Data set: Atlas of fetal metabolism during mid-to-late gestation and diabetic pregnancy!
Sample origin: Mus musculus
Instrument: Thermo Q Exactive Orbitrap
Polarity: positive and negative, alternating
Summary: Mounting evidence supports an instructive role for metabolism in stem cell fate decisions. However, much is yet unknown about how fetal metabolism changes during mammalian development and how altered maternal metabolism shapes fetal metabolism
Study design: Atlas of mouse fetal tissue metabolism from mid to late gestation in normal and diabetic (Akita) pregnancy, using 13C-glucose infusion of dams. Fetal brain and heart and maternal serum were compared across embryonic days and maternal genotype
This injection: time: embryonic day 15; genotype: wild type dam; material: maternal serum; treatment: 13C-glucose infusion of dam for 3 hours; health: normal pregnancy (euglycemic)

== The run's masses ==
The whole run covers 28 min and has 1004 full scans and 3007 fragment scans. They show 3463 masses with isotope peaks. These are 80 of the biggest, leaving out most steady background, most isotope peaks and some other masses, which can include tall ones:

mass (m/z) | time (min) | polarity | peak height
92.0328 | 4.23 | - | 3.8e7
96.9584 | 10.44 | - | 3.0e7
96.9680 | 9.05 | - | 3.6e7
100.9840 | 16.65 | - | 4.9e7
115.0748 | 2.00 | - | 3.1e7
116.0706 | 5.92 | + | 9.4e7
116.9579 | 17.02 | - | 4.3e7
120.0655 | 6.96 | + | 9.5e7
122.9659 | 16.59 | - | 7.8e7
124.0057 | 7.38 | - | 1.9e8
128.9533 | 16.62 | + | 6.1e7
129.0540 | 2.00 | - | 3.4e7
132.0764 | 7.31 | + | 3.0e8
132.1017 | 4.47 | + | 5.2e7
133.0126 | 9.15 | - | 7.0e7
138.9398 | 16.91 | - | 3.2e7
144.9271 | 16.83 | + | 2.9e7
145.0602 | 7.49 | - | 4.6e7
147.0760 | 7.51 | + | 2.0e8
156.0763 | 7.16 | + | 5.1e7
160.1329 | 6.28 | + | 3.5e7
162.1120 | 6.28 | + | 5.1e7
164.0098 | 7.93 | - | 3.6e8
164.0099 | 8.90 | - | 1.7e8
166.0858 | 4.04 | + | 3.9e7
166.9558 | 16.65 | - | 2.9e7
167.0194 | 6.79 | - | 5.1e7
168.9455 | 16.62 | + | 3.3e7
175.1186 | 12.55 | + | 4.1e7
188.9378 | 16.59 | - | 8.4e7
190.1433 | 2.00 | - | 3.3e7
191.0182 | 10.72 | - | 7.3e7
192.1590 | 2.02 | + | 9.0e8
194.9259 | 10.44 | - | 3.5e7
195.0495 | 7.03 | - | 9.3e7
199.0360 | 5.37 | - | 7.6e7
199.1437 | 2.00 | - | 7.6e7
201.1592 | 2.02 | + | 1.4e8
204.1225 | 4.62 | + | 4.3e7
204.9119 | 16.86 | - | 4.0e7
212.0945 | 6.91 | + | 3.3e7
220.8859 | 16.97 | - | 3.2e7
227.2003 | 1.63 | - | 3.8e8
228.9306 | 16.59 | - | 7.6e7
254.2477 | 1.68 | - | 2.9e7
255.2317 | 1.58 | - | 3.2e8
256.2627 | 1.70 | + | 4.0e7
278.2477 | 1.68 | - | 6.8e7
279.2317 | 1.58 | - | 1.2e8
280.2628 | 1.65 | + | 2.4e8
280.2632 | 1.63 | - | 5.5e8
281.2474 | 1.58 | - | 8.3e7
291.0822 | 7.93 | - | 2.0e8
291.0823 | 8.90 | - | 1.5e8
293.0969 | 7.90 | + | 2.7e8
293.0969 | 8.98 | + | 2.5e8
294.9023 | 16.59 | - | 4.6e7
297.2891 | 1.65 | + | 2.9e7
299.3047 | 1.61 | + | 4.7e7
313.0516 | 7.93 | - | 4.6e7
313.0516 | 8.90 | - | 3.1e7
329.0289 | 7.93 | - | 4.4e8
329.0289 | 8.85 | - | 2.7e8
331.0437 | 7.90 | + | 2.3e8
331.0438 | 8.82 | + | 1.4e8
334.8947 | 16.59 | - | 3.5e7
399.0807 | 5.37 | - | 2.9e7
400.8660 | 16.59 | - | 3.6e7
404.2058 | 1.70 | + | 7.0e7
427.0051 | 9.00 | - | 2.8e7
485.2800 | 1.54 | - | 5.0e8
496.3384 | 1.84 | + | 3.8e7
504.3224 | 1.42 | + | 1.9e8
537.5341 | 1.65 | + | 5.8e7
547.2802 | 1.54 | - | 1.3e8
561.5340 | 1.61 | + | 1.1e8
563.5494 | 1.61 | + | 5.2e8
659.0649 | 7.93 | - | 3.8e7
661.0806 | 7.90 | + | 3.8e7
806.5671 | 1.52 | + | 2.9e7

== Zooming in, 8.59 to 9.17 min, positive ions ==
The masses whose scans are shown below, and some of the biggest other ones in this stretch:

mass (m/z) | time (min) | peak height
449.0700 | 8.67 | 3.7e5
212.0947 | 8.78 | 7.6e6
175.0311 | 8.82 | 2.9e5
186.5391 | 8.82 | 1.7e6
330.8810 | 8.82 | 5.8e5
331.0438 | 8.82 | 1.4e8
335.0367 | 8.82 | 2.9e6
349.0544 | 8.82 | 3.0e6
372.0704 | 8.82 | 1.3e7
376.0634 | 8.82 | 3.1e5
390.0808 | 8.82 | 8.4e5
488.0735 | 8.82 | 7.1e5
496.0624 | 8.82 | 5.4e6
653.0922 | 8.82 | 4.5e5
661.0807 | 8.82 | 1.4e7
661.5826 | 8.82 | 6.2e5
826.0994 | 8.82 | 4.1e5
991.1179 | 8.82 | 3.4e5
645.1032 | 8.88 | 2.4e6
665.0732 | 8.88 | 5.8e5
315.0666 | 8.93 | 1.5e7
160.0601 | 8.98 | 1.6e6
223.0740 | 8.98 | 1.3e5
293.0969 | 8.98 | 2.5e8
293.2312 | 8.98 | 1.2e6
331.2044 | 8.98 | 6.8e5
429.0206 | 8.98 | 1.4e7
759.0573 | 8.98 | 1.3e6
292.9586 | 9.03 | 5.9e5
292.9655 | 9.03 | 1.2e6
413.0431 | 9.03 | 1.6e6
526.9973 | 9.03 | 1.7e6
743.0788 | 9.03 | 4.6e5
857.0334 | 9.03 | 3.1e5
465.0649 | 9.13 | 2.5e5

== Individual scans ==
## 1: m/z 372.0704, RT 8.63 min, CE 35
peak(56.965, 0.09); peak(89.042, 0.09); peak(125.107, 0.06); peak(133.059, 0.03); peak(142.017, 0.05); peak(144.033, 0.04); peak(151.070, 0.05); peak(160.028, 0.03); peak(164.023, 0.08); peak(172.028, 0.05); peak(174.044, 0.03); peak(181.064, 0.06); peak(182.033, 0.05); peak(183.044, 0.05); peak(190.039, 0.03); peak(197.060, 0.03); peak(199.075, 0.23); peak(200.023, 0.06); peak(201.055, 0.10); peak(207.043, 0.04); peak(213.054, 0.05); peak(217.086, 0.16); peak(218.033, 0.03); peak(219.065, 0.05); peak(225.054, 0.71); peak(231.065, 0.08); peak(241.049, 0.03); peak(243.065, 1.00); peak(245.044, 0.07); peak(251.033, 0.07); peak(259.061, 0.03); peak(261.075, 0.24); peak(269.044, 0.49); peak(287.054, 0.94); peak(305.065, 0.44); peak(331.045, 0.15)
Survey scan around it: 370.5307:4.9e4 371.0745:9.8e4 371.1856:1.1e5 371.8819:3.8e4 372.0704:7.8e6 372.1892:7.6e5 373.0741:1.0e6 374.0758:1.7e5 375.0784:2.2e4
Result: Reads as calcium adduct ion (CaC12H18N3O8+).

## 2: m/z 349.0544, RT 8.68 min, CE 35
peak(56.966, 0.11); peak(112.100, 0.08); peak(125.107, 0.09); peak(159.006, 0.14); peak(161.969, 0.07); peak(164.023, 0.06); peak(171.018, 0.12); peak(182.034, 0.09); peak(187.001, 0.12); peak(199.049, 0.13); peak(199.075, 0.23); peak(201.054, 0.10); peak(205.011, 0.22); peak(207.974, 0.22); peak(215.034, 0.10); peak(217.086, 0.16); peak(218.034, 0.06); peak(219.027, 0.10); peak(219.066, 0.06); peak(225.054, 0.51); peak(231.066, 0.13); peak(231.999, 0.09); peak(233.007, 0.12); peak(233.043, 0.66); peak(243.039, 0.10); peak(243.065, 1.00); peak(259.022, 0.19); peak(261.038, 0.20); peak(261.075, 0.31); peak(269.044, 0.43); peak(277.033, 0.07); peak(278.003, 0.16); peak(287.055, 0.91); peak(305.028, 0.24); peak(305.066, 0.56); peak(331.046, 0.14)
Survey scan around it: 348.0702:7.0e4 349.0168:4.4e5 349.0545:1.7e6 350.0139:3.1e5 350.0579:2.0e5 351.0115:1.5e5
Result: [M+H]+ of C10H13N4O8P; a weak lead is Inosine-5'-monophosphate, O=c1nc[nH]c2c1ncn2C1OC(COP(=O)(O)O)C(O)C1O or something close to it. This scan alone may not settle the call.
Candidates for C10H13N4O8P [M+H]+, with the chance of each: Inosine-5'-monophosphate, O=c1nc[nH]c2c1ncn2C1OC(COP(=O)(O)O)C(O)C1O: 32%; none of these: 68%
Peaks: 331.046 C10H12N4O7P+ (loss of H2O); 305.066 C9H14N4O6P+ (loss of CO2); 305.028 C8H10N4O7P+ (loss of C2H4O); 287.055 C9H12N4O5P+ (loss of CH2O3); 278.003 C6H7N4O7P+•; 277.033 C7H10N4O6P+ (loss of C3H4O2); 269.044 C9H10N4O4P+ (loss of CH4O4); 261.075 C8H14N4O4P+ (loss of C2O4); 261.038 C7H10N4O5P+ (loss of C3H4O3); 259.022 C7H8N4O5P+ (loss of C3H6O3); 243.065 C8H12N4O3P+; 233.007 C5H6N4O5P+; 231.066 C9H14NO4P+•; 215.034 C6H8N4O3P+; 187.001 C4H4N4O3P+; 125.107 C7H13N2+

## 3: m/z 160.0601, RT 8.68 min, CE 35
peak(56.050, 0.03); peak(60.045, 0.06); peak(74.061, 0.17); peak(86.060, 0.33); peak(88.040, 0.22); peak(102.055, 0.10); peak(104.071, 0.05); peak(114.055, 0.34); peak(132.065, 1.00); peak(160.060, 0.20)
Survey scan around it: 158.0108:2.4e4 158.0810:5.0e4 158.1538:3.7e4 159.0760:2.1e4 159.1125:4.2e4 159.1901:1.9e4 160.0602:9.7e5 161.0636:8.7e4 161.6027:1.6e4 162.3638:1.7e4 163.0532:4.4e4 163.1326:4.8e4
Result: The ion is C6H10NO4+. Likely class: Carboxylic acids and derivatives.
Peaks: 160.060 precursor; 132.065 C5H10NO3+ (loss of CO); 114.055 C5H8NO2+ (loss of CH2O2); 104.071 C4H10NO2+ (loss of C2O2); 102.055 C4H8NO2+ (loss of C2H2O2); 88.040 C3H6NO2+ (loss of C3H4O2); 86.060 C4H8NO+ (loss of C2H2O3); 74.061 C3H8NO+ (loss of C3H2O3); 60.045 C2H6NO+

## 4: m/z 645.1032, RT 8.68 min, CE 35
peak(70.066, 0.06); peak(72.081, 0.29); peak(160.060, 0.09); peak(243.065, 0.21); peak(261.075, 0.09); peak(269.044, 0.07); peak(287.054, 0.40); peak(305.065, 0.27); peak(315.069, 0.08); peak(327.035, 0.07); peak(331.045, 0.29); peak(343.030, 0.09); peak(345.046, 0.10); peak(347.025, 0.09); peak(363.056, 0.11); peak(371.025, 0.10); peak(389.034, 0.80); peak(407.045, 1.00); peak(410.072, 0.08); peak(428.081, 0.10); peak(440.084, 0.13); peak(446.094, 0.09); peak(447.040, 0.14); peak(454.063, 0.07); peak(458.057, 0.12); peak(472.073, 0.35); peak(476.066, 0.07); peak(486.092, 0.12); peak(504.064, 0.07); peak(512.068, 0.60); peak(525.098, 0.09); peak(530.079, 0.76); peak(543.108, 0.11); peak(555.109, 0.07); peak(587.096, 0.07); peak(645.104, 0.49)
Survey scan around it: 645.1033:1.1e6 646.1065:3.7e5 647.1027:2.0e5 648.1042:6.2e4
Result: Fragments with one fitting formula: 72.081 C4H10N+, 70.066 C4H8N+. Candidate ion formulas, none certain: C24H25N2O19+ 0.08. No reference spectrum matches.

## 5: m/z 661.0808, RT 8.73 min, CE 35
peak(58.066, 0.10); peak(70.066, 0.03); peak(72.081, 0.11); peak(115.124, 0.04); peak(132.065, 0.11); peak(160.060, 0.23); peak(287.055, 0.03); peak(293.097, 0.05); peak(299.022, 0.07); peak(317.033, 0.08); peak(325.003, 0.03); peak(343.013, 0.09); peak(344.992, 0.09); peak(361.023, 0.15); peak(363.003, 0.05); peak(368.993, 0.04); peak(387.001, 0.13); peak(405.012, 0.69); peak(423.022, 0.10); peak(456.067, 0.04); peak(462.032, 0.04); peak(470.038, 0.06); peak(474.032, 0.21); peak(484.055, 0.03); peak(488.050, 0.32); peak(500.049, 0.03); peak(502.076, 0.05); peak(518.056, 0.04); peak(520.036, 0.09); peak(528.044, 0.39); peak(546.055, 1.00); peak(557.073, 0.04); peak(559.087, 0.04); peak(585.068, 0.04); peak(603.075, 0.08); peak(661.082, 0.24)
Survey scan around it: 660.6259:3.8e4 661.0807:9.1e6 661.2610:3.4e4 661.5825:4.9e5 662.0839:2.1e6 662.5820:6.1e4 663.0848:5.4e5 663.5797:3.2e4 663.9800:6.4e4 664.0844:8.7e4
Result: Fragments with one fitting formula: 132.065 C5H10NO3+, 72.081 C4H10N+, 58.066 C3H8N+. Formula: undetermined. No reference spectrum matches.

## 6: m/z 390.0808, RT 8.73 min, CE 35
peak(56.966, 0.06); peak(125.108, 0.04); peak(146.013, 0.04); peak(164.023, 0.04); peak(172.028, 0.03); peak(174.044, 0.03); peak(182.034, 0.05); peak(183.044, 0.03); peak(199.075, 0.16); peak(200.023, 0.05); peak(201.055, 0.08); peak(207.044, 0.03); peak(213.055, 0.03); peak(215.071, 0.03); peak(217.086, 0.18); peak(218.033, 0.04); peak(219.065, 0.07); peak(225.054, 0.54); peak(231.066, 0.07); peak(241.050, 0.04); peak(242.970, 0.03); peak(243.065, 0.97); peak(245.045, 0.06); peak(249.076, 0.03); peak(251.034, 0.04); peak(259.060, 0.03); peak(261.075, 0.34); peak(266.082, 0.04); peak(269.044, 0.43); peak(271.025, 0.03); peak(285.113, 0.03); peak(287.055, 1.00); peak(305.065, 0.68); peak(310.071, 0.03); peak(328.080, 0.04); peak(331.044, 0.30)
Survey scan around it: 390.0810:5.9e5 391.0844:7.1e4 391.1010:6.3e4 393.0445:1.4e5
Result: Best ion formula, uncertain: C12H17N5O8P+. Another ion of the same compound would help confirm this.
Peaks: 331.044 C10H12N4O7P+ (loss of C2H5NO); 305.065 C9H14N4O6P+ (loss of C3H3NO2); 287.055 C9H12N4O5P+; 261.075 C8H14N4O4P+; 243.065 C8H12N4O3P+; 219.065 C6H12N4O3P+; 200.023 C6H7N3O3P+; 125.108 C7H13N2+

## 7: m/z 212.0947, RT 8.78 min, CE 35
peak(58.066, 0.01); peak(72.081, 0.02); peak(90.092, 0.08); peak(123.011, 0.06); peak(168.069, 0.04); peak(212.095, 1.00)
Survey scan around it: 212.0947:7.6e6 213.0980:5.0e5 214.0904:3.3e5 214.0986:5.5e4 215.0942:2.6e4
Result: The ion is C7H18NO4S+. Likely class: Organic sulfonic acids and derivatives.
Peaks: 212.095 precursor; 168.069 C5H14NO3S+ (loss of C2H4O); 123.011 C3H7O3S+ (loss of C4H11NO); 90.092 C4H12NO+; 72.081 C4H10N+; 58.066 C3H8N+

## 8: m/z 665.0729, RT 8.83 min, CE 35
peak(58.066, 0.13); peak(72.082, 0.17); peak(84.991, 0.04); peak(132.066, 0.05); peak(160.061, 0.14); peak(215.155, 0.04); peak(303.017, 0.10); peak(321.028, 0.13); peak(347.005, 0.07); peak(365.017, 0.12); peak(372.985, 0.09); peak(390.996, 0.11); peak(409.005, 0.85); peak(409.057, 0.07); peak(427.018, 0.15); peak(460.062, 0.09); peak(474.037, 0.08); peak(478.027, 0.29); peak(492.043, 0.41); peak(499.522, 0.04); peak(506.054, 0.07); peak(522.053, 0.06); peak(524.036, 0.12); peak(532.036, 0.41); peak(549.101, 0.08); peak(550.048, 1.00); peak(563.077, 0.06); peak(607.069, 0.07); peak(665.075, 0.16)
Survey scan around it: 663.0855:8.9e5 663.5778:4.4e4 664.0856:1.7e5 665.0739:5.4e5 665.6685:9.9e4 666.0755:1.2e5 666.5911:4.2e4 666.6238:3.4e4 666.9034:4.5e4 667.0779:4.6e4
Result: Fragments with one fitting formula: 72.082 C4H10N+, 58.066 C3H8N+. Formula: undetermined. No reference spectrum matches.

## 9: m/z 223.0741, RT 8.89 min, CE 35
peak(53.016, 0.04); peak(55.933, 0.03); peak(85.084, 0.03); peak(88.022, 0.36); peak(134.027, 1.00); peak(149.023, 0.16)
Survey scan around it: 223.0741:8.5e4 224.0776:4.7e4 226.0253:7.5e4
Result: Formula: undetermined. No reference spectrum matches.

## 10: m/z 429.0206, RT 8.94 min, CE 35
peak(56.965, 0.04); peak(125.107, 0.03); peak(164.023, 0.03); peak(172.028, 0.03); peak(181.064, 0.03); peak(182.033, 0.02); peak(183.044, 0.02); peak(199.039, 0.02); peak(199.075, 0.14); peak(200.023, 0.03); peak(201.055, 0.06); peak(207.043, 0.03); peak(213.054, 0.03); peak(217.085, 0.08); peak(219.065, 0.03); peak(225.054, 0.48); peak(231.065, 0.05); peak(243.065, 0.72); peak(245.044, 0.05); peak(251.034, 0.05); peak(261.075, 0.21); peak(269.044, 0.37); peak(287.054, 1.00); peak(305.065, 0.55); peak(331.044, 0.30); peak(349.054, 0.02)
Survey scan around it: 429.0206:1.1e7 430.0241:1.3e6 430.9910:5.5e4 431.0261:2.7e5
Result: Neutral losses: H3PO4 to 331.044. Candidate ion formulas, none certain: C16H14O12P+ 0.46; C10H15N4O11P2+ 0.30; C18H14KO10+ 0.10. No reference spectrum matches.

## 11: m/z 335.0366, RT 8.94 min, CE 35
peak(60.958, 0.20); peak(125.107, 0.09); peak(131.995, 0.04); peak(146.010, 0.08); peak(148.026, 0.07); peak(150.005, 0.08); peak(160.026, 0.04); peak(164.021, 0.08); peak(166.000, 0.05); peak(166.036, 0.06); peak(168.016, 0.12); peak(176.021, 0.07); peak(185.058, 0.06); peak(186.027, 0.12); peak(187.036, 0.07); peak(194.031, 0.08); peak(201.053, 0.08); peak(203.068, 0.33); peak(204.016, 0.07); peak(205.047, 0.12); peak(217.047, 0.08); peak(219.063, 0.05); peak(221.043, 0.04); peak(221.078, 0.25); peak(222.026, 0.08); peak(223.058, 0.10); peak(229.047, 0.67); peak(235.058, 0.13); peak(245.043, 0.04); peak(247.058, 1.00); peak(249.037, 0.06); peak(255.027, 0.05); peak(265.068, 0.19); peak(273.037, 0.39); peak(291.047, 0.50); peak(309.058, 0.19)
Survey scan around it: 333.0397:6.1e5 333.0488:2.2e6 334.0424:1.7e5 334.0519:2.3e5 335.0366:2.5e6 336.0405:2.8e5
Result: Neutral losses: CO2 to 291.047. Fragments with one fitting formula: 125.107 C7H13N2+. Candidate ion formulas, none certain: C11H15N2O6S2+ 0.08. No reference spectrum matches.

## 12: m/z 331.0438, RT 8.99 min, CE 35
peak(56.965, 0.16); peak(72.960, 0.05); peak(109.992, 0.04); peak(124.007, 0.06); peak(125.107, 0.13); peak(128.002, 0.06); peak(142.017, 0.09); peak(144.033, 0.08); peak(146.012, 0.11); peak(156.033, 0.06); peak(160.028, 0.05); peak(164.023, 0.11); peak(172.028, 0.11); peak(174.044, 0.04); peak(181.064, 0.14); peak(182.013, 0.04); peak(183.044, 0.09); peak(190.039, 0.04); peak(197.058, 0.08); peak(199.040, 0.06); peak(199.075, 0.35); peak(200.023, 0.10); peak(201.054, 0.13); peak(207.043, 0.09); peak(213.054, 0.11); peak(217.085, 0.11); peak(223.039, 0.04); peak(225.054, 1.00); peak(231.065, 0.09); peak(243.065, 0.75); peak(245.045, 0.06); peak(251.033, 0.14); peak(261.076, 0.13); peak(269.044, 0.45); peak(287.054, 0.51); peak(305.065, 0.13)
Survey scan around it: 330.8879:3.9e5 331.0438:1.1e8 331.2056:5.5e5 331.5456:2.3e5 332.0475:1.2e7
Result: This mass peaks at the same time as that of scan 2, and the two masses fit one molecule, C10H13N4O8P, as [M+H]+ there and [M+H-H2O]+ here. The ion is then C10H12N4O7P+.
Peaks: 287.054 C9H12N4O5P+ (loss of CO2); 269.044 C9H10N4O4P+ (loss of CH2O3); 243.065 C8H12N4O3P+ (loss of C2O4); 231.065 C7H12N4O3P+ (loss of C3O4); 200.023 C6H7N3O3P+; 164.023 C3H7N3O3P+

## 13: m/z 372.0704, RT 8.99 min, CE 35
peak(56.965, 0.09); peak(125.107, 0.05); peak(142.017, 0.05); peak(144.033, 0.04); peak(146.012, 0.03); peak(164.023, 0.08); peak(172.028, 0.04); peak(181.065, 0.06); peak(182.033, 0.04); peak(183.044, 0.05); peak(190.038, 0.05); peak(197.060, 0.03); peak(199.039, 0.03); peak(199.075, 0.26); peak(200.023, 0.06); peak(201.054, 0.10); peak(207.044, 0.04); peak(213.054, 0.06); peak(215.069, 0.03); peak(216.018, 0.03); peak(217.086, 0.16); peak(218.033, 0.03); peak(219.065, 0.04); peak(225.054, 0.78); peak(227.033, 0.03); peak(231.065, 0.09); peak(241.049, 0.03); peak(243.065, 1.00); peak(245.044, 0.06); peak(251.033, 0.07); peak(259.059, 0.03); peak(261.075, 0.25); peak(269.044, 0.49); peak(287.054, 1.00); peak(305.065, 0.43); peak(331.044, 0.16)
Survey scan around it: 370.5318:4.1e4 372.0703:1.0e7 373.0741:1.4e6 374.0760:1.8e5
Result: Reads as calcium adduct ion (CaC12H18N3O8+).

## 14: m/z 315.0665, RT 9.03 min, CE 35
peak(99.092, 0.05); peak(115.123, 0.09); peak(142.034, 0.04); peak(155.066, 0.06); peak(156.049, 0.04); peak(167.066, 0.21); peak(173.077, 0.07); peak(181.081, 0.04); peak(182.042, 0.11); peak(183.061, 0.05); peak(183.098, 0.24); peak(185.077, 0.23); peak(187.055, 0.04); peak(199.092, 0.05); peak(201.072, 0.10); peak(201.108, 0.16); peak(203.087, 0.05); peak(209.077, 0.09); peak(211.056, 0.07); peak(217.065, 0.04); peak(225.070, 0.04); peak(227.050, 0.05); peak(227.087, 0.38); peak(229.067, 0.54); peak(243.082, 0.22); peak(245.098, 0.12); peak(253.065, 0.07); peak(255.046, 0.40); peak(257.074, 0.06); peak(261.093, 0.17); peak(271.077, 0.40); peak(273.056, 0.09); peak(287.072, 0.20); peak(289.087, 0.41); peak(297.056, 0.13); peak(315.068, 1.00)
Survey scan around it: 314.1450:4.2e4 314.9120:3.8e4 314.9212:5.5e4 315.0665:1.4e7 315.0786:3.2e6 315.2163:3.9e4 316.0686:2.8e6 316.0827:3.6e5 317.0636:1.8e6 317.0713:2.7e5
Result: Neutral losses: CO to 287.072, CO2 to 271.077, C2H4O2 to 255.046, C3H2O3 to 229.067. Fragments with one fitting formula: 99.092 C5H11N2+. Formula: undetermined. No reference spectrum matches.

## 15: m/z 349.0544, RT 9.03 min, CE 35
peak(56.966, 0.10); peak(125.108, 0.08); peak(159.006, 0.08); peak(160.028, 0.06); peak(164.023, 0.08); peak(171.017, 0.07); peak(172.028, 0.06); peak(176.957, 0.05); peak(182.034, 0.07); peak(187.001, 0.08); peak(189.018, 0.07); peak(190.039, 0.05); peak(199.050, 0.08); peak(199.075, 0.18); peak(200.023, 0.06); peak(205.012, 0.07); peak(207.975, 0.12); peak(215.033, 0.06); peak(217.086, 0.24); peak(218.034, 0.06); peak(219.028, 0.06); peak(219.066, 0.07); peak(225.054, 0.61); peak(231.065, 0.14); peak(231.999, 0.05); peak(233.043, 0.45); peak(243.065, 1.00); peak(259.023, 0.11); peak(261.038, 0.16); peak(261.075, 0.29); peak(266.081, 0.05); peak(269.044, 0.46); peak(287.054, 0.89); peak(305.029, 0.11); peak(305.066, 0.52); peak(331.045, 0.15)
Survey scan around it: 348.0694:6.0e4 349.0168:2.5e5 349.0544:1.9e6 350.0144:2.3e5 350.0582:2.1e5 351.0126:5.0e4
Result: [M+H]+ of C10H13N4O8P; a weak lead is Inosine-5'-monophosphate, O=c1nc[nH]c2c1ncn2C1OC(COP(=O)(O)O)C(O)C1O or something close to it. This scan alone may not settle the call.
Candidates for C10H13N4O8P [M+H]+, with the chance of each: Inosine-5'-monophosphate, O=c1nc[nH]c2c1ncn2C1OC(COP(=O)(O)O)C(O)C1O: 36%; none of these: 64%
Peaks: 331.045 C10H12N4O7P+ (loss of H2O); 305.066 C9H14N4O6P+ (loss of CO2); 305.029 C8H10N4O7P+ (loss of C2H4O); 287.054 C9H12N4O5P+ (loss of CH2O3); 261.075 C8H14N4O4P+ (loss of C2O4); 261.038 C7H10N4O5P+ (loss of C3H4O3); 259.023 C7H8N4O5P+ (loss of C3H6O3); 243.065 C8H12N4O3P+; 231.065 C7H12N4O3P+; 207.975 C3H3N3O6P+; 187.001 C4H4N4O3P+; 171.017 C2H8N2O5P+; 125.108 C7H13N2+

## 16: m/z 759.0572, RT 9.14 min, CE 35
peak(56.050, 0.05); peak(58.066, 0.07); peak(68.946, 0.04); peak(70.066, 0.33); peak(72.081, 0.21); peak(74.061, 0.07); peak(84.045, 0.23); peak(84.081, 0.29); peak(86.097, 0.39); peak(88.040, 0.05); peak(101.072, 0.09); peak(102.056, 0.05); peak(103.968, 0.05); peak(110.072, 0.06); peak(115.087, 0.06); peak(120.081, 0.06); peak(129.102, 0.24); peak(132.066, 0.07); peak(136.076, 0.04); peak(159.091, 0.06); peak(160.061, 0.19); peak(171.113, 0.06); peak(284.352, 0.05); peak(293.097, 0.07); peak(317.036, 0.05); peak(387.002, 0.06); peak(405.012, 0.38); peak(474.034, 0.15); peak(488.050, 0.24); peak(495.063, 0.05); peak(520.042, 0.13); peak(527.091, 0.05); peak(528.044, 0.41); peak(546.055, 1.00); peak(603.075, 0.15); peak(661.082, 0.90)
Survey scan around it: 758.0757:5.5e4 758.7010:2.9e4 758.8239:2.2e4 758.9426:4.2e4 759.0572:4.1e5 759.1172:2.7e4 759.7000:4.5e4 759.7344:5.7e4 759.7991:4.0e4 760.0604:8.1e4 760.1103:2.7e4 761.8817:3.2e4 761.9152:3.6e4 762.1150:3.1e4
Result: Neutral losses: H3PO4 to 661.082. Fragments with one fitting formula: 159.091 C10H11N2+, 132.066 C5H10NO3+, 120.081 C8H10N+, 115.087 C5H11N2O+, 102.056 C4H8NO2+, 101.072 C4H9N2O+, 86.097 C5H12N+, 84.081 C5H10N+, 84.045 C4H6NO+, 74.061 C3H8NO+, 72.081 C4H10N+, 70.066 C4H8N+, 58.066 C3H8N+. Formula: undetermined. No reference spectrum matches.

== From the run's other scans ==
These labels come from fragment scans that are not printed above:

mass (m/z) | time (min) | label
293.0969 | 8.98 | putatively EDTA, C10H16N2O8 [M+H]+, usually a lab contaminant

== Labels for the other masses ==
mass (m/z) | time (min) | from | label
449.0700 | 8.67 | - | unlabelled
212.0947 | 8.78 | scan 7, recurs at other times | C7H18NO4S+ (perhaps background, or a peak's tail)
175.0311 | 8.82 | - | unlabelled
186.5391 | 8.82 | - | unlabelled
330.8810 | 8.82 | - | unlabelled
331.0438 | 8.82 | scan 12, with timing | probably [M+H-H2O]+ of the molecule that gives 349.0544 (tentatively Inosine-5'-monophosphate or an isomer)
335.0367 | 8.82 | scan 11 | unlabelled
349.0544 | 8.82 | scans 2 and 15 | tentatively Inosine-5'-monophosphate or an isomer, C10H13N4O8P [M+H]+
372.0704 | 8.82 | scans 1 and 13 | probably a calcium adduct ion
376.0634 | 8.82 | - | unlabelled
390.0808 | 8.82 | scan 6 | tentatively C12H17N5O8P+
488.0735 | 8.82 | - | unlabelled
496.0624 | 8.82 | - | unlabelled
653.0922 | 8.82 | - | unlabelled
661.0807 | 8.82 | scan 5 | unlabelled
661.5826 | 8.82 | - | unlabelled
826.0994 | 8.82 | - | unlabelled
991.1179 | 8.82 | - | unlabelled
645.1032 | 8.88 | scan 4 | unlabelled
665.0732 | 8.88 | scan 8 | unlabelled
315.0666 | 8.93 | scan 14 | unlabelled
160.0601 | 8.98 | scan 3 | C6H10NO4+
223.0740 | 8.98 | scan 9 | unlabelled
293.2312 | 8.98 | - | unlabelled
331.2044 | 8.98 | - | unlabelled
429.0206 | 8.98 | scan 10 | unlabelled
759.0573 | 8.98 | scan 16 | unlabelled
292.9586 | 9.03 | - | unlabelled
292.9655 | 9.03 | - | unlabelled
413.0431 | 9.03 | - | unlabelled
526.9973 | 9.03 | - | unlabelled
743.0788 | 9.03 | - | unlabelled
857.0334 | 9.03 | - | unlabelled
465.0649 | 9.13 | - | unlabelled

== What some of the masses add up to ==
- At 8.82 min, 2 masses probably come from one molecule, tentatively Inosine-5'-monophosphate or an isomer (C10H13N4O8P): 349.0544 [M+H]+ and 331.0438 [M+H-H2O]+.